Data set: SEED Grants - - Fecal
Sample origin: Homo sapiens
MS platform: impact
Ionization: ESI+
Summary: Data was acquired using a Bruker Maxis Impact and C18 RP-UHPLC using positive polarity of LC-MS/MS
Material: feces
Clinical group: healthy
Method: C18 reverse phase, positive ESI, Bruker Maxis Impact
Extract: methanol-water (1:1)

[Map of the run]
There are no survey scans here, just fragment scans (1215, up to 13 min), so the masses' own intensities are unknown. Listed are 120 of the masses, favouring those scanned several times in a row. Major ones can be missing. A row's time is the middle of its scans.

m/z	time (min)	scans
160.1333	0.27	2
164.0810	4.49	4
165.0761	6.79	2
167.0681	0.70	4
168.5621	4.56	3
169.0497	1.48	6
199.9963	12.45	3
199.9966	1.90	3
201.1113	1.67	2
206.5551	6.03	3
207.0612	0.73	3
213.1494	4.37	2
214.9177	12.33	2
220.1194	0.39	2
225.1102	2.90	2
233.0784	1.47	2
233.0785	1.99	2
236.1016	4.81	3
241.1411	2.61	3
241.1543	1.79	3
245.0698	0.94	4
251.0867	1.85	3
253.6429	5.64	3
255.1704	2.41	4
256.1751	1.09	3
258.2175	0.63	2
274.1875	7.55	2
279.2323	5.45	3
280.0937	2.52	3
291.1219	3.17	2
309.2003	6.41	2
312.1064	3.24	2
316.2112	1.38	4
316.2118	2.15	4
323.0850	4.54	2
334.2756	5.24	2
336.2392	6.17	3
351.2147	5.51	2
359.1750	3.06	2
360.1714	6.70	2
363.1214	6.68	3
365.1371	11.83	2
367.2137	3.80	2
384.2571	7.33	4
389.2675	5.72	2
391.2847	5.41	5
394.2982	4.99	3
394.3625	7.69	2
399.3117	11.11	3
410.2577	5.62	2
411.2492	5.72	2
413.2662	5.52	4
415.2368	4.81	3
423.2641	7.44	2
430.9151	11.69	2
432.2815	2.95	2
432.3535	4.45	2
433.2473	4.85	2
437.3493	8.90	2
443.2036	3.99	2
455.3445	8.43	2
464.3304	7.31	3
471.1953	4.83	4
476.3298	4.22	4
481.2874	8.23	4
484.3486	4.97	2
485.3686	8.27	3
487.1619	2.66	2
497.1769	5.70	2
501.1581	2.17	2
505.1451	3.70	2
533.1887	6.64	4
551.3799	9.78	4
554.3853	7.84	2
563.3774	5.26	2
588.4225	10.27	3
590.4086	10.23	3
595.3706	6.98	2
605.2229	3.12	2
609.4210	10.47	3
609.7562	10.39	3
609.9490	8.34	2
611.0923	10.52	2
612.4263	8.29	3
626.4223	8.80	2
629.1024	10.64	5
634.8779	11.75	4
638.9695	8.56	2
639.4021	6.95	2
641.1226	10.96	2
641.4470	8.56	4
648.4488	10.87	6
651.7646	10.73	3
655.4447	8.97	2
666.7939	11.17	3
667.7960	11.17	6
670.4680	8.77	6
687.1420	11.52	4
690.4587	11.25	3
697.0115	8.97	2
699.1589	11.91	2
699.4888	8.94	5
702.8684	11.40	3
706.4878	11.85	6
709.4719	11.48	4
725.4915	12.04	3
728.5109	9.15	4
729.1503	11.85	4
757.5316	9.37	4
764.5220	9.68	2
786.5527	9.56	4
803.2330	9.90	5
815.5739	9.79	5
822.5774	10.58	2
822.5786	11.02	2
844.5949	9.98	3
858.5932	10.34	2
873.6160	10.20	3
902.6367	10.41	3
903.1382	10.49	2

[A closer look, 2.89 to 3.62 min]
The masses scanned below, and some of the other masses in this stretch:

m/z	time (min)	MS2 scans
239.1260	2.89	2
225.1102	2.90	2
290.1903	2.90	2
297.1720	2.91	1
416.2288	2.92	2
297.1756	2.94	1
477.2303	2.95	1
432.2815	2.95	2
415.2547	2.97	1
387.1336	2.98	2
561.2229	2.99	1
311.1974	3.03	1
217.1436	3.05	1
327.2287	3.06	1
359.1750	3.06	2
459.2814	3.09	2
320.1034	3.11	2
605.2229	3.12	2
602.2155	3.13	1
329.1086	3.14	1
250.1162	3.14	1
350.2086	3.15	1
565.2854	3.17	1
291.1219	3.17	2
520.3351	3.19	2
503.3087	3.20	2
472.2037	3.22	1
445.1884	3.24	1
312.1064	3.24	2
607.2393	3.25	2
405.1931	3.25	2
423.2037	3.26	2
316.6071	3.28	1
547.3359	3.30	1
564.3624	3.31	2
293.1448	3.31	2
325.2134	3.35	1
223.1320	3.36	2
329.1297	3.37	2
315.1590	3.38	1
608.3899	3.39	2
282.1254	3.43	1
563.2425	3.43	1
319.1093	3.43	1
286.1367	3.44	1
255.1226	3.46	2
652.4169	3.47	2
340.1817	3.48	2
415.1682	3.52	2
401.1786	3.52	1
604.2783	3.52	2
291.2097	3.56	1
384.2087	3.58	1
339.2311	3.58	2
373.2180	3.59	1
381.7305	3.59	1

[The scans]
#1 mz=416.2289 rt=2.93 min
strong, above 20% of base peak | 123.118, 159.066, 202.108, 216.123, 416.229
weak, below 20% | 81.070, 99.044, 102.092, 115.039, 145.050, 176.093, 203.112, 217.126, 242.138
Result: Likely formula C20H33NO8 ([M+H]+, ion C20H34NO8+).
Assigned peaks:
  m/z 81.070 C6H9+
  m/z 99.044 C5H7O2+
  m/z 102.092 C5H12NO+
  m/z 115.039 C5H7O3+
  m/z 123.118 C9H15+
  m/z 145.050 C6H9O4+
  m/z 159.066 C7H11O4+
  m/z 176.093 C7H14NO4+
  m/z 202.108 C9H16NO4+
  m/z 216.123 C10H18NO4+
  m/z 242.138 C12H20NO4+
  m/z 416.229 precursor
Structure candidates for C20H33NO8 [M+H]+, most likely first:
  COC(=O)CCC(=O)OCCN1C(C)(C)CC(OC(=O)CCC(=O)O)CC1(C)C (in silico), p=0.17
  something else, p=0.83

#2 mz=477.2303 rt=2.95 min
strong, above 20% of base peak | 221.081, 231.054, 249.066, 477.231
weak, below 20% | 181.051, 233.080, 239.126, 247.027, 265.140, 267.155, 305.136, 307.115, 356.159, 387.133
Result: Likely formula C20H38O11 ([M+Na]+, ion C20H38NaO11+). This ion alone may not settle the call.
Assigned peaks:
  m/z 181.051 C9H9O4+
  m/z 265.140 C13H22NaO4+
  m/z 267.155 C13H24NaO4+
  m/z 305.136 C17H21O5+
  m/z 477.231 precursor

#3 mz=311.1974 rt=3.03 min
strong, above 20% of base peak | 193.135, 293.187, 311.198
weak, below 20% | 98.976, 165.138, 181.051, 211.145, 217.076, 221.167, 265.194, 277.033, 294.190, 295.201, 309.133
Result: The ion is C16H27N2O4+.
Assigned peaks:
  m/z 165.138 C10H17N2+
  m/z 181.051 C9H9O4+
  m/z 193.135 C11H17N2O+
  m/z 211.145 C11H19N2O2+
  m/z 221.167 C13H21N2O+ loss of C3H6O3
  m/z 293.187 C16H25N2O3+ loss of H2O
  m/z 311.198 precursor

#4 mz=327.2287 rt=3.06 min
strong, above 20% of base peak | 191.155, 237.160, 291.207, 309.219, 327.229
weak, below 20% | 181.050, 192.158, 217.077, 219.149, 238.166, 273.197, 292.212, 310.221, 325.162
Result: Likely formula C17H30N2O4 ([M+H]+, ion C17H31N2O4+).
Assigned peaks:
  m/z 191.155 C12H19N2+
  m/z 237.160 C13H21N2O2+ loss of C4H10O2
  m/z 273.197 C17H25N2O+ loss of 3 H2O
  m/z 291.207 C17H27N2O2+ loss of 2 H2O
  m/z 309.219 C17H29N2O3+ loss of H2O
  m/z 327.229 precursor

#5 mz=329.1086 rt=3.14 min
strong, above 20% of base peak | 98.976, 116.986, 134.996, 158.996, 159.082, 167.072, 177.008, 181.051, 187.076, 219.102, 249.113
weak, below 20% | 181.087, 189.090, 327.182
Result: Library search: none. Ranked ion formulas (unconfirmed): C18H18ClN2O2+ 0.09.

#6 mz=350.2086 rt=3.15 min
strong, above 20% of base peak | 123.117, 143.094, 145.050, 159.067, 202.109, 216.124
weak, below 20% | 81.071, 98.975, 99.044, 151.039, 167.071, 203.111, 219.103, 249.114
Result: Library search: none. Ranked ion formulas (unconfirmed): C16H33NO5P+ 0.30; C18H28N3O4+ 0.17. Small ions: 81.071 C6H9+.

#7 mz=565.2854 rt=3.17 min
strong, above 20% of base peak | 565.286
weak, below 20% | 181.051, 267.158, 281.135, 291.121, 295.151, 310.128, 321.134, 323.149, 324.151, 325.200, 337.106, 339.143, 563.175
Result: The ion is C24H46NaO13+. This ion alone may not settle the call.

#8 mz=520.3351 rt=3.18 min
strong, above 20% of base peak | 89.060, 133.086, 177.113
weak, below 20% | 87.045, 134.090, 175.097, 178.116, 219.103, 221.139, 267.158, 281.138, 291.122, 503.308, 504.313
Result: [M+NH4]+ of C22H46O12. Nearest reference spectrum undecaethylene glycol, OCCOCCOCCOCCOCCOCCOCCOCCOCCOCCOCCO; the fit is partial, so an isomer is as likely. (Organooxygen compounds).
Assigned peaks:
  m/z 87.045 C4H7O2+
  m/z 89.060 C4H9O2+
  m/z 133.086 C6H13O3+
  m/z 175.097 C8H15O4+
  m/z 177.113 C8H17O4+
  m/z 221.139 C10H21O5+
  m/z 503.308 C22H47O12+ loss of NH3

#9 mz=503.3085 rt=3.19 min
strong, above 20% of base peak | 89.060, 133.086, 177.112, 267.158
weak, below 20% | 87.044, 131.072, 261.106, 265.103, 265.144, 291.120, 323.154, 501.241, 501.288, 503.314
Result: Comes out with scan 8, and the two masses fit one molecule, C22H46O12, as [M+NH4]+ there and [M+H]+ here. C22H46O12, [M+H]+: undecaethylene glycol or an isomer (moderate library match). OCCOCCOCCOCCOCCOCCOCCOCCOCCOCCOCCO. Class: Organic oxygen compounds / Organooxygen compounds.
Assigned peaks:
  m/z 87.044 C4H7O2+
  m/z 89.060 C4H9O2+
  m/z 131.072 C6H11O3+
  m/z 133.086 C6H13O3+
  m/z 177.112 C8H17O4+

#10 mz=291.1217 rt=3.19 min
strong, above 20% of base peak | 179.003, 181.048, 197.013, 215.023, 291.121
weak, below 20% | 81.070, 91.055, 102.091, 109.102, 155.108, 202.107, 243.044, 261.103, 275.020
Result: Best ion formula, uncertain: C14H20NaO5+. A better scan would help confirm this. Much of the strong signal is not assigned to this ion.

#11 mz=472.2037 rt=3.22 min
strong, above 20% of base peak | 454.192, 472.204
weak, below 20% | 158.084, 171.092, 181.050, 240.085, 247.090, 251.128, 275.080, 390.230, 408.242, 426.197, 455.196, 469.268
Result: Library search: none. Formula: undetermined. Losses from the precursor: H2O to 454.192, CH2O2 to 426.197.

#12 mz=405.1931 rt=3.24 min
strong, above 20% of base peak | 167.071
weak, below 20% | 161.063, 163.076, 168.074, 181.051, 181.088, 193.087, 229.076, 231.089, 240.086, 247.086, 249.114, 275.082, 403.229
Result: Likely formula C22H28O7 ([M+H]+, ion C22H29O7+).
Assigned peaks:
  m/z 163.076 C10H11O2+
  m/z 167.071 C9H11O3+
  m/z 181.051 C9H9O4+
  m/z 193.087 C11H13O3+
  m/z 249.114 C14H17O4+
Structure candidates for C22H28O7 [M+H]+, most likely first:
  COc1cc(CCC(=O)CC(O)CCc2cc(OC)c(O)c(OC)c2)ccc1O, p=0.14
  something else, p=0.86

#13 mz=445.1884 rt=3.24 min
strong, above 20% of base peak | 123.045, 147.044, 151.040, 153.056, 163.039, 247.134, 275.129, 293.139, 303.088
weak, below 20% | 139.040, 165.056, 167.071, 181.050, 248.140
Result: The ion is C24H29O8+.
Assigned peaks:
  m/z 123.045 C7H7O2+
  m/z 139.040 C7H7O3+
  m/z 147.044 C9H7O2+
  m/z 151.040 C8H7O3+
  m/z 153.056 C8H9O3+
  m/z 163.039 C9H7O3+
  m/z 165.056 C9H9O3+
  m/z 167.071 C9H11O3+
  m/z 181.050 C9H9O4+
  m/z 247.134 C15H19O3+
  m/z 275.129 C16H19O4+
  m/z 293.139 C16H21O5+
  m/z 303.088 C16H15O6+

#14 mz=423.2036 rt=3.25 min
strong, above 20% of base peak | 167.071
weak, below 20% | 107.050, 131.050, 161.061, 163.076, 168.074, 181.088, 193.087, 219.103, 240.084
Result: [M+H]+ of C22H30O8; best candidate, uncertain: 5,5'-Dimethoxysecoisolariciresinol, COc1cc(CC(CO)C(CO)Cc2cc(OC)c(O)c(OC)c2)cc(OC)c1O. Likely class: Dibenzylbutane lignans.
Assigned peaks:
  m/z 161.061 C10H9O2+
  m/z 163.076 C10H11O2+
  m/z 167.071 C9H11O3+
  m/z 181.088 C10H13O3+
  m/z 193.087 C11H13O3+
Structure candidates for C22H30O8 [M+H]+, most likely first:
  5,5'-Dimethoxysecoisolariciresinol, COc1cc(CC(CO)C(CO)Cc2cc(OC)c(O)c(OC)c2)cc(OC)c1O, p=0.55
  COc1cc(CC(O)C(O)CC(O)CCc2cc(OC)c(O)c(OC)c2)ccc1O, p=0.04
  something else, p=0.41

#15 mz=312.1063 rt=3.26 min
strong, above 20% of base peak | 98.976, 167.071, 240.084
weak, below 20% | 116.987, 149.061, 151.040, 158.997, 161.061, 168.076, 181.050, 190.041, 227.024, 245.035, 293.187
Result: Reads as calcium adduct ion (CaC17H20O3+).

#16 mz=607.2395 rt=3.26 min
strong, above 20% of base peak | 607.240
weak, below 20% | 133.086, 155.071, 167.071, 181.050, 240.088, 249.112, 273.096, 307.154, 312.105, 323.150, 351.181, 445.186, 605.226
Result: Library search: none. Formula: undetermined. Losses from the precursor: C6H10O5 to 445.186.

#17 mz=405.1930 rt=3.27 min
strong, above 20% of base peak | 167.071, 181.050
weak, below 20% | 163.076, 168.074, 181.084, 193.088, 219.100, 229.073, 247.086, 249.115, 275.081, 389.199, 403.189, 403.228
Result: Best ion formula, uncertain: C22H29O7+.
Assigned peaks:
  m/z 163.076 C10H11O2+
  m/z 167.071 C9H11O3+
  m/z 181.050 C9H9O4+
  m/z 181.084 C10H13O3+
  m/z 193.088 C11H13O3+
  m/z 219.100 C13H15O3+
  m/z 229.073 C10H13O6+

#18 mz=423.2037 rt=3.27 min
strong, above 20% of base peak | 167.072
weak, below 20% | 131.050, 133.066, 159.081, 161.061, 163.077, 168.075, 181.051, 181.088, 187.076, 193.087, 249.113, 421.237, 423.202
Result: [M+H]+ of C22H30O8; best candidate, uncertain: 5,5'-Dimethoxysecoisolariciresinol, COc1cc(CC(CO)C(CO)Cc2cc(OC)c(O)c(OC)c2)cc(OC)c1O. Likely class: Dibenzylbutane lignans.
Assigned peaks:
  m/z 131.050 C9H7O+
  m/z 133.066 C9H9O+
  m/z 159.081 C11H11O+
  m/z 161.061 C10H9O2+
  m/z 163.077 C10H11O2+
  m/z 167.072 C9H11O3+
  m/z 181.051 C9H9O4+
  m/z 193.087 C11H13O3+
  m/z 249.113 C14H17O4+
  m/z 423.202 precursor
Structure candidates for C22H30O8 [M+H]+, most likely first:
  5,5'-Dimethoxysecoisolariciresinol, COc1cc(CC(CO)C(CO)Cc2cc(OC)c(O)c(OC)c2)cc(OC)c1O, p=0.53
  COc1cc(CC(O)C(O)CC(O)CCc2cc(OC)c(O)c(OC)c2)ccc1O, p=0.04
  something else, p=0.43

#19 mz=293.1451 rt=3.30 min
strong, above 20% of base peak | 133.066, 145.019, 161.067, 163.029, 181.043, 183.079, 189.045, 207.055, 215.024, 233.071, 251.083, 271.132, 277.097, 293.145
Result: Reads as calcium adduct ion (CaC15H25O3+).

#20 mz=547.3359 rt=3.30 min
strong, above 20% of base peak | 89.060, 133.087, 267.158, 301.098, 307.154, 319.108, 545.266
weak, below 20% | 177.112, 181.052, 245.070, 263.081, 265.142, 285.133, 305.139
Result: The ion is C24H51O13+. A better scan would help confirm this.

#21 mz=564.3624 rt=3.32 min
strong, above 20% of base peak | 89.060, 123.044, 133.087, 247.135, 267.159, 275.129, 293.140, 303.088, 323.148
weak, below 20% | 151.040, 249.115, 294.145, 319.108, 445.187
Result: Best ion formula, uncertain: C24H54NO13+. Likely class: Organooxygen compounds. A better scan would help confirm this.
Assigned peaks:
  m/z 89.060 C4H9O2+
  m/z 123.044 C7H7O2+
  m/z 133.087 C6H13O3+
  m/z 151.040 C8H7O3+
  m/z 267.159 C15H23O4+
  m/z 275.129 C16H19O4+

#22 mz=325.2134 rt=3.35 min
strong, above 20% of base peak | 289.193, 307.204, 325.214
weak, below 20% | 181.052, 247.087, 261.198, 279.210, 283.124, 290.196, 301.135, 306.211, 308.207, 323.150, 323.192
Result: Likely formula C17H28N2O4 ([M+H]+, ion C17H29N2O4+).
Assigned peaks:
  m/z 261.198 C16H25N2O+ loss of CH2O2 + H2O
  m/z 289.193 C17H25N2O2+ loss of 2 H2O
  m/z 307.204 C17H27N2O3+ loss of H2O
  m/z 325.214 precursor

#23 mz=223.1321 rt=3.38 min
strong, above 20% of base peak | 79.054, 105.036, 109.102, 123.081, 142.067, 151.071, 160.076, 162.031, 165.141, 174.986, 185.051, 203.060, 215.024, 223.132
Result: Best ion formula, uncertain: C11H20NaO3+. Much of the strong signal is not assigned to this ion.

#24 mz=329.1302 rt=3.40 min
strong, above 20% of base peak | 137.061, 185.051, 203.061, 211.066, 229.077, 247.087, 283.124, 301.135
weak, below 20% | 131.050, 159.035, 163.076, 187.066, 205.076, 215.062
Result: Reads as metal adduct ion. A better scan would help confirm this.

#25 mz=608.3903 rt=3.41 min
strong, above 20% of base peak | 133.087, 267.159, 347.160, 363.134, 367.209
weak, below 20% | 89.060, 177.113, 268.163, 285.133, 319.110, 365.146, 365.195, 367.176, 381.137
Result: The ion is C26H58NO14+. Likely class: Organooxygen compounds. A better scan would help confirm this.
Assigned peaks:
  m/z 89.060 C4H9O2+
  m/z 133.087 C6H13O3+
  m/z 177.113 C8H17O4+
  m/z 267.159 C15H23O4+
  m/z 285.133 C14H21O6+

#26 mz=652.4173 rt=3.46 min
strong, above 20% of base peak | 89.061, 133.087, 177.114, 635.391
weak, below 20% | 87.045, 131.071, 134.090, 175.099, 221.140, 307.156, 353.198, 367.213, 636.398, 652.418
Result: The ion is C28H62NO15+. Likely class: Organooxygen compounds.
Assigned peaks:
  m/z 87.045 C4H7O2+
  m/z 89.061 C4H9O2+
  m/z 131.071 C6H11O3+
  m/z 133.087 C6H13O3+
  m/z 221.140 C10H21O5+
  m/z 307.156 C17H23O5+
  m/z 635.391 C28H59O15+ loss of NH3
  m/z 652.418 precursor

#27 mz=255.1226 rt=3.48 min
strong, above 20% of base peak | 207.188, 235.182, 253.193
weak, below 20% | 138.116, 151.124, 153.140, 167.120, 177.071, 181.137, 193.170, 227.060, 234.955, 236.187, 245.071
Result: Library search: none. Formula: undetermined. Small ions: 151.124 C9H15N2+.

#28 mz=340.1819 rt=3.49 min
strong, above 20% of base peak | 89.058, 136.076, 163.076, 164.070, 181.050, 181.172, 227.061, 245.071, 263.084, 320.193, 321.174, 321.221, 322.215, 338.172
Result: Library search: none. Formula: undetermined. Small ions: 89.058 C4H9O2+. Possible markers: 89.058 (polyethylene glycol unit).

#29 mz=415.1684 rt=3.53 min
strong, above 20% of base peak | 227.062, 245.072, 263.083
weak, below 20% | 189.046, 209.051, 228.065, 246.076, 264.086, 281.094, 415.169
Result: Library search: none. Ranked ion formulas (unconfirmed): C22H27N2O4S+ 0.44.

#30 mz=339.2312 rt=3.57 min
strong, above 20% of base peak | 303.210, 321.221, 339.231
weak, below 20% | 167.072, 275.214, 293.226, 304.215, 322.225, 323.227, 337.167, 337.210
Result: Likely formula C18H30N2O4 ([M+H]+, ion C18H31N2O4+). Likely class: Fatty Acyls.
Assigned peaks:
  m/z 275.214 C17H27N2O+ loss of CH2O2 + H2O
  m/z 303.210 C18H27N2O2+ loss of 2 H2O
  m/z 321.221 C18H29N2O3+ loss of H2O
  m/z 339.231 precursor

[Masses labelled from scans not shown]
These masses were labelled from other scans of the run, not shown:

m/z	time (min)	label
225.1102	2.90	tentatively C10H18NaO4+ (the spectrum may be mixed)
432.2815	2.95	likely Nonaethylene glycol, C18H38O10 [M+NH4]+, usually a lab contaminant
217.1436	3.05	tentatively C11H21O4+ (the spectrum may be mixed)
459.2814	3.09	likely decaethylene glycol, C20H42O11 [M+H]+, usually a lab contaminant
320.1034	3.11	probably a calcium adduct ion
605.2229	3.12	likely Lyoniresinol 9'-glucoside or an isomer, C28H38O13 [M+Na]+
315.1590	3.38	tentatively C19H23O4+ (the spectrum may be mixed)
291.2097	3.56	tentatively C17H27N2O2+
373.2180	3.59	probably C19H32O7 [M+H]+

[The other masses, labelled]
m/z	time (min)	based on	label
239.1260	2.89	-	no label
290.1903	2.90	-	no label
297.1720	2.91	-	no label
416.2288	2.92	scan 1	probably C20H33NO8 [M+H]+
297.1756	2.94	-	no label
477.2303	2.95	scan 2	probably C20H38O11 [M+Na]+
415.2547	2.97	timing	probably [M+H]+ of the molecule that gives 432.2815 (likely Nonaethylene glycol), usually a lab contaminant
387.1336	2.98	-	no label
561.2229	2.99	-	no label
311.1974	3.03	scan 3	C16H27N2O4+
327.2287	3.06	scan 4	probably C17H30N2O4 [M+H]+
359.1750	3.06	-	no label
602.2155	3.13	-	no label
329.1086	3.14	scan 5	no label
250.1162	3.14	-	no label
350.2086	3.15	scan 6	no label
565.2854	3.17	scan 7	probably C24H46NaO13+
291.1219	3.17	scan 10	tentatively C14H20NaO5+ (the spectrum may be mixed)
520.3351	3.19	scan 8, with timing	probably [M+NH4]+ of the molecule that gives 503.3087 (tentatively undecaethylene glycol or an isomer), usually a lab contaminant
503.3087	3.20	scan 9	tentatively undecaethylene glycol or an isomer, C22H46O12 [M+H]+, usually a lab contaminant
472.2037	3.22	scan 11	no label
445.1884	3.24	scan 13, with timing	C24H29O8+, though it may just be [M+Na]+ of the molecule that gives 423.2037 (tentatively 5,5'-Dimethoxysecoisolariciresinol)
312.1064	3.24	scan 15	probably a calcium adduct ion
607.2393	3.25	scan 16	no label
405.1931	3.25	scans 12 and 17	probably C22H28O7 [M+H]+
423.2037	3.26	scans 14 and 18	tentatively 5,5'-Dimethoxysecoisolariciresinol, C22H30O8 [M+H]+
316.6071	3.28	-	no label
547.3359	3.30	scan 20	probably C24H51O13+, in a PEG-type series, so probably a contaminant
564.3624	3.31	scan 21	tentatively C24H54NO13+
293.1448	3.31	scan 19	probably a calcium adduct ion
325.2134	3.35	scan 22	probably C17H28N2O4 [M+H]+
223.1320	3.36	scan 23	tentatively C11H20NaO3+ (the spectrum may be mixed)
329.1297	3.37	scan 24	probably a metal adduct ion
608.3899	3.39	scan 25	probably C26H58NO14+
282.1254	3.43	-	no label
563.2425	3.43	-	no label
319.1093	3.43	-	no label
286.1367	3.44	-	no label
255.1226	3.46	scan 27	no label
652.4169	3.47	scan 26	C28H62NO15+
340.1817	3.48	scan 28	no label
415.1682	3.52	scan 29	no label
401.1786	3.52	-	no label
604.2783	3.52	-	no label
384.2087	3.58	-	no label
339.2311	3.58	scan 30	probably C18H30N2O4 [M+H]+
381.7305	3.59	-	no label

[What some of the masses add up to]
- At 2.95 min, 2 masses probably come from one molecule, likely Nonaethylene glycol (C18H38O10), usually a lab contaminant: 432.2815 [M+NH4]+ and 415.2547 [M+H]+.
- At 3.20 min, 2 masses probably come from one molecule, tentatively undecaethylene glycol or an isomer (C22H46O12), usually a lab contaminant: 503.3087 [M+H]+ and 520.3351 [M+NH4]+.